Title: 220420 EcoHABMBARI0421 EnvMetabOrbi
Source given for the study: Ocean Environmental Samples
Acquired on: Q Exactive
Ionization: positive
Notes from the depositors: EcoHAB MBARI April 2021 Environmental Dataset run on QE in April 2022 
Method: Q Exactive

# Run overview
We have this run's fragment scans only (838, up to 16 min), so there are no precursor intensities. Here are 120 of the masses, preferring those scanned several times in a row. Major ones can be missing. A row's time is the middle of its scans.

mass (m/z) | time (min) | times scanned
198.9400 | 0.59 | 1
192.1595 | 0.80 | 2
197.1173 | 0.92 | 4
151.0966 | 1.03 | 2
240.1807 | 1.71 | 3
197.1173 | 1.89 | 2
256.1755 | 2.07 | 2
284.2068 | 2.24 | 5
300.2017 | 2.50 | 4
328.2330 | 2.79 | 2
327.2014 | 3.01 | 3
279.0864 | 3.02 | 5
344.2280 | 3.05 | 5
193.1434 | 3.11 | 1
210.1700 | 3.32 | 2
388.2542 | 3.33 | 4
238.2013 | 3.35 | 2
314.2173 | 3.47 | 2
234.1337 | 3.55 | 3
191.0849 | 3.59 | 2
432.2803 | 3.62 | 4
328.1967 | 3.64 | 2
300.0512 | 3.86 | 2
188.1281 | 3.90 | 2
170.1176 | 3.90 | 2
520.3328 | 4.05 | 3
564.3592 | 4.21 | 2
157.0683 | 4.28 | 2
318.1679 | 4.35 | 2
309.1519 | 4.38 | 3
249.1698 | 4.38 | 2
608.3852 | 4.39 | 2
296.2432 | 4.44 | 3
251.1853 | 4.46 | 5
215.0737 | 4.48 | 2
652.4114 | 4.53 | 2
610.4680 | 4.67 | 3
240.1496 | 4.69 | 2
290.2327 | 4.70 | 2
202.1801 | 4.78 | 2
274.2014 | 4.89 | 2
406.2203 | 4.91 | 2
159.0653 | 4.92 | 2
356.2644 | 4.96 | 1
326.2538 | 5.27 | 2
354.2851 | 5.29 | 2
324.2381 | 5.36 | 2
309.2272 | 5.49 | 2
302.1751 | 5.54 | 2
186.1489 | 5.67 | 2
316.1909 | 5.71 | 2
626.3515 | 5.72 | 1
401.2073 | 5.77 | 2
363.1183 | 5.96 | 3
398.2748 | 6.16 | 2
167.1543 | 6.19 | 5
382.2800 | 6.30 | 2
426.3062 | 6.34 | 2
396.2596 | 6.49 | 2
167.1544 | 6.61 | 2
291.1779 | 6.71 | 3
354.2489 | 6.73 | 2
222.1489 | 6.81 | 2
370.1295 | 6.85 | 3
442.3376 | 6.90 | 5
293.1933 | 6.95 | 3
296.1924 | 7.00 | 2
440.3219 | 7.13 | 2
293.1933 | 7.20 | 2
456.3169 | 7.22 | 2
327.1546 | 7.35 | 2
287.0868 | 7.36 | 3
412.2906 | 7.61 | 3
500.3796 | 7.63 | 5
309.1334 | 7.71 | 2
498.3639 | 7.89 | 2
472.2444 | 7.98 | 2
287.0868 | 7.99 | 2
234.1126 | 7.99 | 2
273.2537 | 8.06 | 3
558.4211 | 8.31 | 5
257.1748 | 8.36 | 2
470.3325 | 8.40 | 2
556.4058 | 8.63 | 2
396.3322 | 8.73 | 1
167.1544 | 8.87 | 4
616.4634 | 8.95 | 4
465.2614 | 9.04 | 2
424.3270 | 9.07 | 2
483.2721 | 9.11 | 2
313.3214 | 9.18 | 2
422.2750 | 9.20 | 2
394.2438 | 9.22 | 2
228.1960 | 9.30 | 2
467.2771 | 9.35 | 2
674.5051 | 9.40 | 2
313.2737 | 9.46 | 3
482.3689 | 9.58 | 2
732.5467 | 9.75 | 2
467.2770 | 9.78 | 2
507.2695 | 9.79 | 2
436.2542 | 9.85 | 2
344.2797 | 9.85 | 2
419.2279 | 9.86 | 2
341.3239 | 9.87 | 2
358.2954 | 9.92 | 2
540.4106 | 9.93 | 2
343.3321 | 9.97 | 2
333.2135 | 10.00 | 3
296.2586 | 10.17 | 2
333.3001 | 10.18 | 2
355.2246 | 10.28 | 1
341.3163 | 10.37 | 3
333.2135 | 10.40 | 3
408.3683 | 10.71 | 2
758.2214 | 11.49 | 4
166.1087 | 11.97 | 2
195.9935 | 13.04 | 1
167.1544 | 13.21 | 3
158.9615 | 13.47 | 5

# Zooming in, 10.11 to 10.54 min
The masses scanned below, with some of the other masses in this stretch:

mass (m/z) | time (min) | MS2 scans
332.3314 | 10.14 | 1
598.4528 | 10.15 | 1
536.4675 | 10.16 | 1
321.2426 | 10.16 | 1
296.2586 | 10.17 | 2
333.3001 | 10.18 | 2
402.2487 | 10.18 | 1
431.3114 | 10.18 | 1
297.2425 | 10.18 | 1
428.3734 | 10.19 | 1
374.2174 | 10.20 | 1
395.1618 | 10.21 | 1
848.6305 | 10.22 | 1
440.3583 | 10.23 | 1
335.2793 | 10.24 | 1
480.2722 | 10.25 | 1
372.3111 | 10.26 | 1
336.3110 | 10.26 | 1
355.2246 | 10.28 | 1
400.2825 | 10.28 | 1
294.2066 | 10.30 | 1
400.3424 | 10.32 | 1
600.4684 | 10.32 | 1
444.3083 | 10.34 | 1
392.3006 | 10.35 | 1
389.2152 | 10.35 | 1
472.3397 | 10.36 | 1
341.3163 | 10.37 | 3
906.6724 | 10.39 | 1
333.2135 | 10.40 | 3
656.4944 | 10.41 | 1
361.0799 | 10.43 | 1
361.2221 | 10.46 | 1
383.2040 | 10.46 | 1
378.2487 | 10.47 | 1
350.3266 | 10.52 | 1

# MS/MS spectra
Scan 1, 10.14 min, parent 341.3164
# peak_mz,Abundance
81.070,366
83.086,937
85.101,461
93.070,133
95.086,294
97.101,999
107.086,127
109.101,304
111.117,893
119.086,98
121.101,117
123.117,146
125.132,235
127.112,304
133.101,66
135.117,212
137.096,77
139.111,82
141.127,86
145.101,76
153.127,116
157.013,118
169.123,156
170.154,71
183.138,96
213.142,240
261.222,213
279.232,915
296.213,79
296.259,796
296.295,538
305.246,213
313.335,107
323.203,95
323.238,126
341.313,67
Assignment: Precursor loses CH3NO to 296.295, C2H7N to 296.259. By mass alone: 170.154 C10H20NO+, 169.123 C10H17O2+, 153.127 C10H17O+, 141.127 C9H17O+, 139.111 C9H15O+, 137.096 C9H13O+, 135.117 C10H15+, 127.112 C8H15O+, 125.132 C9H17+, 123.117 C9H15+, 121.101 C9H13+, 119.086 C9H11+, 111.117 C8H15+, 109.101 C8H13+, 107.086 C8H11+, 97.101 C7H13+, 95.086 C7H11+, 93.070 C7H9+, 85.101 C6H13+, 83.086 C6H11+, 81.070 C6H9+. Formula candidates: C20H41N2O2+, score 0.50. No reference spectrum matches.

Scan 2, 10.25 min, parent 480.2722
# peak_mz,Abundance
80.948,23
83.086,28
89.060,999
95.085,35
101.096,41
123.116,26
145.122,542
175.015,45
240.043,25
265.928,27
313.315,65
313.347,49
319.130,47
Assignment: Tentative composition C24H43KNO6+. This ion alone may not settle the call. Confidence 0.72.
Peaks:
- 101.096 = C6H13O+
- 145.122 = C8H17O2+
- 175.015 = C8H8KO2+
- 319.130 = C16H24KO4+

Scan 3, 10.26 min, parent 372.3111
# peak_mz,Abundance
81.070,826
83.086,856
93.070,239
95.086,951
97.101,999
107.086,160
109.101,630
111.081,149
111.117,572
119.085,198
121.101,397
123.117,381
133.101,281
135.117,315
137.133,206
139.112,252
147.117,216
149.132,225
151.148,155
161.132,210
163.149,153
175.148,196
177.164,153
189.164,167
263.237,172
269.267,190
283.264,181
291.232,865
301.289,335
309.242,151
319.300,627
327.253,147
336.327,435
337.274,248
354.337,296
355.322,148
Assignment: The ion is C21H42NO4+. Confidence 1.00. Class: Fatty Acyls.
Peaks:
- 81.070 = C6H9+
- 83.086 = C6H11+
- 93.070 = C7H9+
- 95.086 = C7H11+
- 97.101 = C7H13+
- 107.086 = C8H11+
- 109.101 = C8H13+
- 111.081 = C7H11O+
- 111.117 = C8H15+
- 119.085 = C9H11+
- 121.101 = C9H13+
- 123.117 = C9H15+
- 133.101 = C10H13+
- 135.117 = C10H15+
- 137.133 = C10H17+
- 139.112 = C9H15O+
- 147.117 = C11H15+
- 149.132 = C11H17+
- 151.148 = C11H19+
- 161.132 = C12H17+
- 163.149 = C12H19+
- 175.148 = C13H19+
- 177.164 = C13H21+
- 189.164 = C14H21+
- 263.237 = C18H31O+
- 283.264 = C18H35O2+ (C3H7NO2 lost)
- 291.232 = C19H31O2+
- 309.242 = C19H33O3+
- 327.253 = C19H35O4+ (C2H7N lost)
- 337.274 = C21H37O3+ (H2O + NH3 lost)

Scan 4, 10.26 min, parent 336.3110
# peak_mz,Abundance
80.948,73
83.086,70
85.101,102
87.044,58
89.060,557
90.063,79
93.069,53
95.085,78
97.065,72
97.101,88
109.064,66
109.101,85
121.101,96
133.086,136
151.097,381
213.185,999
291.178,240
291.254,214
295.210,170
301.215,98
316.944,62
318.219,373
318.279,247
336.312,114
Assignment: The ion is C18H42NO4+.

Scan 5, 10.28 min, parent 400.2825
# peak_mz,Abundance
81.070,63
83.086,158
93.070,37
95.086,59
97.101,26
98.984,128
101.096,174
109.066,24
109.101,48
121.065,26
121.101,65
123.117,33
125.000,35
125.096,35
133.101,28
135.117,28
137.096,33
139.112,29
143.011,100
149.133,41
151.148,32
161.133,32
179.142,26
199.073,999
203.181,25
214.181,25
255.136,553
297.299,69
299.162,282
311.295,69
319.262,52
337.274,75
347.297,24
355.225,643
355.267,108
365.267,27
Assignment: Tentative composition C18H43NO6P+. Confidence 0.53.
Peaks:
- 81.070 = C6H9+
- 83.086 = C6H11+
- 95.086 = C7H11+
- 98.984 = H4O4P+
- 101.096 = C6H13O+
- 109.101 = C8H13+
- 121.101 = C9H13+
- 143.011 = C2H8O5P+
- 149.133 = C11H17+
- 199.073 = C6H16O5P+
- 255.136 = C10H24O5P+
- 299.162 = C12H28O6P+
- 355.225 = C16H36O6P+ (C2H7N lost)

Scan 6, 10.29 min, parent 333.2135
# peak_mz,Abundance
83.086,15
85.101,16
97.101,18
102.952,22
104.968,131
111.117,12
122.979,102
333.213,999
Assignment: By mass alone: 111.117 C8H15+, 97.101 C7H13+, 85.101 C6H13+, 83.086 C6H11+. No formula scored well. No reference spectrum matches.

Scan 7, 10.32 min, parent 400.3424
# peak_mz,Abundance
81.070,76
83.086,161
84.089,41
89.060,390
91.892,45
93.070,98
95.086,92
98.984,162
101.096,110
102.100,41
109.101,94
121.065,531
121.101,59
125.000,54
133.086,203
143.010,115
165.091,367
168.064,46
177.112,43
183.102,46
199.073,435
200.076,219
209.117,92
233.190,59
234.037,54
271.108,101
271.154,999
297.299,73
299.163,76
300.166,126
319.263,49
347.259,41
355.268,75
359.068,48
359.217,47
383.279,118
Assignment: The ion is C23H46NO4+. Much of the strong signal is not assigned to this ion.

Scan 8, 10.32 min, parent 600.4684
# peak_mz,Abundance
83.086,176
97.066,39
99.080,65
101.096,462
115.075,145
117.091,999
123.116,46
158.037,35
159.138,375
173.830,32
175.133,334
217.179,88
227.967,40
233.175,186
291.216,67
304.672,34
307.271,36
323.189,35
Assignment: C30H66NO10+; most likely C30H62O10 as [M+NH4]+. No structure assigned. Confidence 0.95. Class: Organooxygen compounds.
Peaks:
- 83.086 = C6H11+
- 99.080 = C6H11O+
- 101.096 = C6H13O+
- 115.075 = C6H11O2+
- 117.091 = C6H13O2+
- 123.116 = C9H15+
- 159.138 = C9H19O2+
- 175.133 = C9H19O3+
- 217.179 = C12H25O3+
- 233.175 = C12H25O4+
- 291.216 = C15H31O5+
Candidates for C30H62O10 [M+NH4]+, with the chance of each:
- CC(O)COC(C)COC(C)COC(C)COC(C)COC(C)COC(C)COC(C)COC(C)COC(C)C (in silico), p=0.12
- something else, p=0.88

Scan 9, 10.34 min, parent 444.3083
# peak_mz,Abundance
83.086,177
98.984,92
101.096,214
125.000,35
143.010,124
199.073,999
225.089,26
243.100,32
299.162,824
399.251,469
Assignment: C20H47NO7P+; most likely C20H43O7P as [M+NH4]+. No structure assigned. Confidence 0.85.
Peaks:
- 83.086 = C6H11+
- 98.984 = H4O4P+
- 101.096 = C6H13O+
- 143.010 = C2H8O5P+
- 199.073 = C6H16O5P+
- 299.162 = C12H28O6P+
- 399.251 = C18H40O7P+ (C2H7N lost)
Candidates for C20H43O7P [M+NH4]+, with the chance of each:
- CCCCCCOCCOP(=O)(OCCOCCCC)OCCOCCCC (in silico), p=0.10
- something else, p=0.90

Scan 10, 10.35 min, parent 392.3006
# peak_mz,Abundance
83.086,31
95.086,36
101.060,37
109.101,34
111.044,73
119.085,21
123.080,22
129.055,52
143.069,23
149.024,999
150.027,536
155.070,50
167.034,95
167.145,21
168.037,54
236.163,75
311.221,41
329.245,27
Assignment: By mass alone: 129.055 C6H9O3+, 111.044 C6H7O2+. No formula scored well. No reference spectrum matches.

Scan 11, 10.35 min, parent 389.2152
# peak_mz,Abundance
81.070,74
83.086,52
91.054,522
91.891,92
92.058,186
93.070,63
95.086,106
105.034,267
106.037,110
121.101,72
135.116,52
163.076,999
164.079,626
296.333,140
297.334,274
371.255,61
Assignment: The ion is C22H30NO5+. What was isolated is the M+1 isotope of that ion. Confidence 0.94.

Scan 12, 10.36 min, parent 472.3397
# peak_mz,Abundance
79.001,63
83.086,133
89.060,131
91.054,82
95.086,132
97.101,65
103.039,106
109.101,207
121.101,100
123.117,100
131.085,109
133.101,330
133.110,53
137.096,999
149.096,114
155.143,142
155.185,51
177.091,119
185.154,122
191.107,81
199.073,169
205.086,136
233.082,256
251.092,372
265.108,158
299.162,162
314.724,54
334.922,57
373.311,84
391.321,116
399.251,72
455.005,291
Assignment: By mass alone: 155.143 C10H19O+, 149.096 C10H13O+, 137.096 C9H13O+, 133.101 C10H13+, 131.085 C10H11+, 123.117 C9H15+, 109.101 C8H13+, 103.039 C4H7O3+, 97.101 C7H13+, 95.086 C7H11+, 91.054 C7H7+, 89.060 C4H9O2+, 83.086 C6H11+. No formula scored well. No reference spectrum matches.

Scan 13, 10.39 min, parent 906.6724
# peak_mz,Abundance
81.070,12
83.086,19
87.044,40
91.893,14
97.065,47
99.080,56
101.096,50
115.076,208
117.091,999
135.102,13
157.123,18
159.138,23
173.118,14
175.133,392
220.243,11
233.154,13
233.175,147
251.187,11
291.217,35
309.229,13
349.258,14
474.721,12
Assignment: Likely CC(O)COC(C)COC(C)COC(C)COC(C)COC(C)COC(C)COC(C)COC(C)COC(C)COC(C)COC(C)COC(C)COC(C)COC(C)CO (C45H92O16, [M+NH4]+). Confidence 0.77. Class: Organooxygen compounds.
Peaks:
- 87.044 = C4H7O2+
- 97.065 = C6H9O+
- 99.080 = C6H11O+
- 101.096 = C6H13O+
- 115.076 = C6H11O2+
- 117.091 = C6H13O2+
- 175.133 = C9H19O3+
- 233.175 = C12H25O4+
Candidates for C45H92O16 [M+NH4]+, with the chance of each:
- CC(O)COC(C)COC(C)COC(C)COC(C)COC(C)COC(C)COC(C)COC(C)COC(C)COC(C)COC(C)COC(C)COC(C)COC(C)CO, p=0.77
- something else, p=0.23

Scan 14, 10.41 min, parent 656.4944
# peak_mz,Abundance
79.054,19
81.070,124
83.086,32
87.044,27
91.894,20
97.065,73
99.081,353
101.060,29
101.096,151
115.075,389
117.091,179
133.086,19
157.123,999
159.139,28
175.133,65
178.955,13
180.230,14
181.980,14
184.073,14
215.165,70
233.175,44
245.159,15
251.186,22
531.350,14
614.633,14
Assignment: C33H70NO11+; most likely C33H66O11 as [M+NH4]+. No structure assigned. Confidence 0.87. Class: Organooxygen compounds.
Peaks:
- 81.070 = C6H9+
- 97.065 = C6H9O+
- 99.081 = C6H11O+
- 101.096 = C6H13O+
- 115.075 = C6H11O2+
- 117.091 = C6H13O2+
- 157.123 = C9H17O2+
- 175.133 = C9H19O3+
- 215.165 = C12H23O3+
- 233.175 = C12H25O4+
Candidates for C33H66O11 [M+NH4]+, with the chance of each:
- C=CCOCC(C)OCC(C)OCC(C)OCC(C)OCC(C)OCC(C)OCC(C)OCC(C)OCC(C)OCC(C)O (in silico), p=0.15
- C=CCOC(C)COC(C)COC(C)COC(C)COC(C)COC(C)COC(C)COC(C)COC(C)COC(C)CO (in silico), p=0.05
- something else, p=0.80

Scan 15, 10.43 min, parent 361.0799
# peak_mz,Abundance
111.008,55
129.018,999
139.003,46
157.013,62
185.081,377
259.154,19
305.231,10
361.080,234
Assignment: By mass alone: 157.013 C6H5O5+, 129.018 C5H5O4+, 111.008 C5H3O3+. Formula candidates: C13H18N2O8P+, score 0.44; C14H18ClN2O7+, score 0.27. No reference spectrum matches.

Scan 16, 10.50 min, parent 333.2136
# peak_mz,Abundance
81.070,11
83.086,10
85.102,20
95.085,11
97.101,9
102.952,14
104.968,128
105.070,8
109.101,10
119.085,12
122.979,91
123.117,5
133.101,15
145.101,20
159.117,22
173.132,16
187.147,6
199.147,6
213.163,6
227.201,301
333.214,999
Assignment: By mass alone: 85.102 C6H13+. No formula scored well. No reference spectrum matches.

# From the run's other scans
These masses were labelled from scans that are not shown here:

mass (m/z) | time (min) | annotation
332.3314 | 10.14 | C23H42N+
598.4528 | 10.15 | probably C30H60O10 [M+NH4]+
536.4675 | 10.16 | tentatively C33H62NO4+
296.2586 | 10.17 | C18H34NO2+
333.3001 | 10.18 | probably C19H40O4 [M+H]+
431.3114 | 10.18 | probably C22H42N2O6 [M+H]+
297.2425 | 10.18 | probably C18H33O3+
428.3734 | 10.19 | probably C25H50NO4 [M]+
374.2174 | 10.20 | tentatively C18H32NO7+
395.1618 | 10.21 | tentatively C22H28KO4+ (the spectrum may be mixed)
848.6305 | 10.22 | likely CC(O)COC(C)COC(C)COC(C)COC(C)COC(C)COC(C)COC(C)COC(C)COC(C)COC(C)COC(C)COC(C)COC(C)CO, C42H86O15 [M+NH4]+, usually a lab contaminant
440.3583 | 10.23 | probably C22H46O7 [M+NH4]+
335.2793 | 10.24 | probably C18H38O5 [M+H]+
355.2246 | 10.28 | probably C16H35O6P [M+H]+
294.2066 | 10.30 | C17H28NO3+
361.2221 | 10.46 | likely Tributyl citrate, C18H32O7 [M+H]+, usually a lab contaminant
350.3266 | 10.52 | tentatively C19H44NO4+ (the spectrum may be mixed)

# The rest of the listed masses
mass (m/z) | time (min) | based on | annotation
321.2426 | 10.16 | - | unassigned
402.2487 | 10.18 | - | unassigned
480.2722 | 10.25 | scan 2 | tentatively C24H43KNO6+
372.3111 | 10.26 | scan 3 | C21H42NO4+
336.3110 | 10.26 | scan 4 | probably C18H42NO4+
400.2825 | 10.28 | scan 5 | tentatively C18H43NO6P+
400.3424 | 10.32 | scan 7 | probably C23H46NO4+ (the spectrum may be mixed)
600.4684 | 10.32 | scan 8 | probably C30H62O10 [M+NH4]+
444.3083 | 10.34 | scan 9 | probably C20H43O7P [M+NH4]+
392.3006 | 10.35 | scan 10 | unassigned
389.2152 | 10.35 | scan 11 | perhaps an isotope peak of C22H30NO5+
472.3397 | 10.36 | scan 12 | unassigned
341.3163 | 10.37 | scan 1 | unassigned
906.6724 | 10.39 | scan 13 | likely CC(O)COC(C)COC(C)COC(C)COC(C)COC(C)COC(C)COC(C)COC(C)COC(C)COC(C)COC(C)COC(C)COC(C)COC(C)CO, C45H92O16 [M+NH4]+, usually a lab contaminant
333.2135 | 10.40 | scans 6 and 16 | unassigned
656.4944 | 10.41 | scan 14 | probably C33H66O11 [M+NH4]+
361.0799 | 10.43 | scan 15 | unassigned
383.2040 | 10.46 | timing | probably [M+Na]+ of the molecule that gives 361.2221 (likely Tributyl citrate), usually a lab contaminant
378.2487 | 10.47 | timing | probably [M+NH4]+ of the molecule that gives 361.2221 (likely Tributyl citrate), usually a lab contaminant

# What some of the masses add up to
- At 10.46 min, 3 masses probably come from one molecule, likely Tributyl citrate (C18H32O7), usually a lab contaminant: 361.2221 [M+H]+, 383.2040 [M+Na]+ and 378.2487 [M+NH4]+.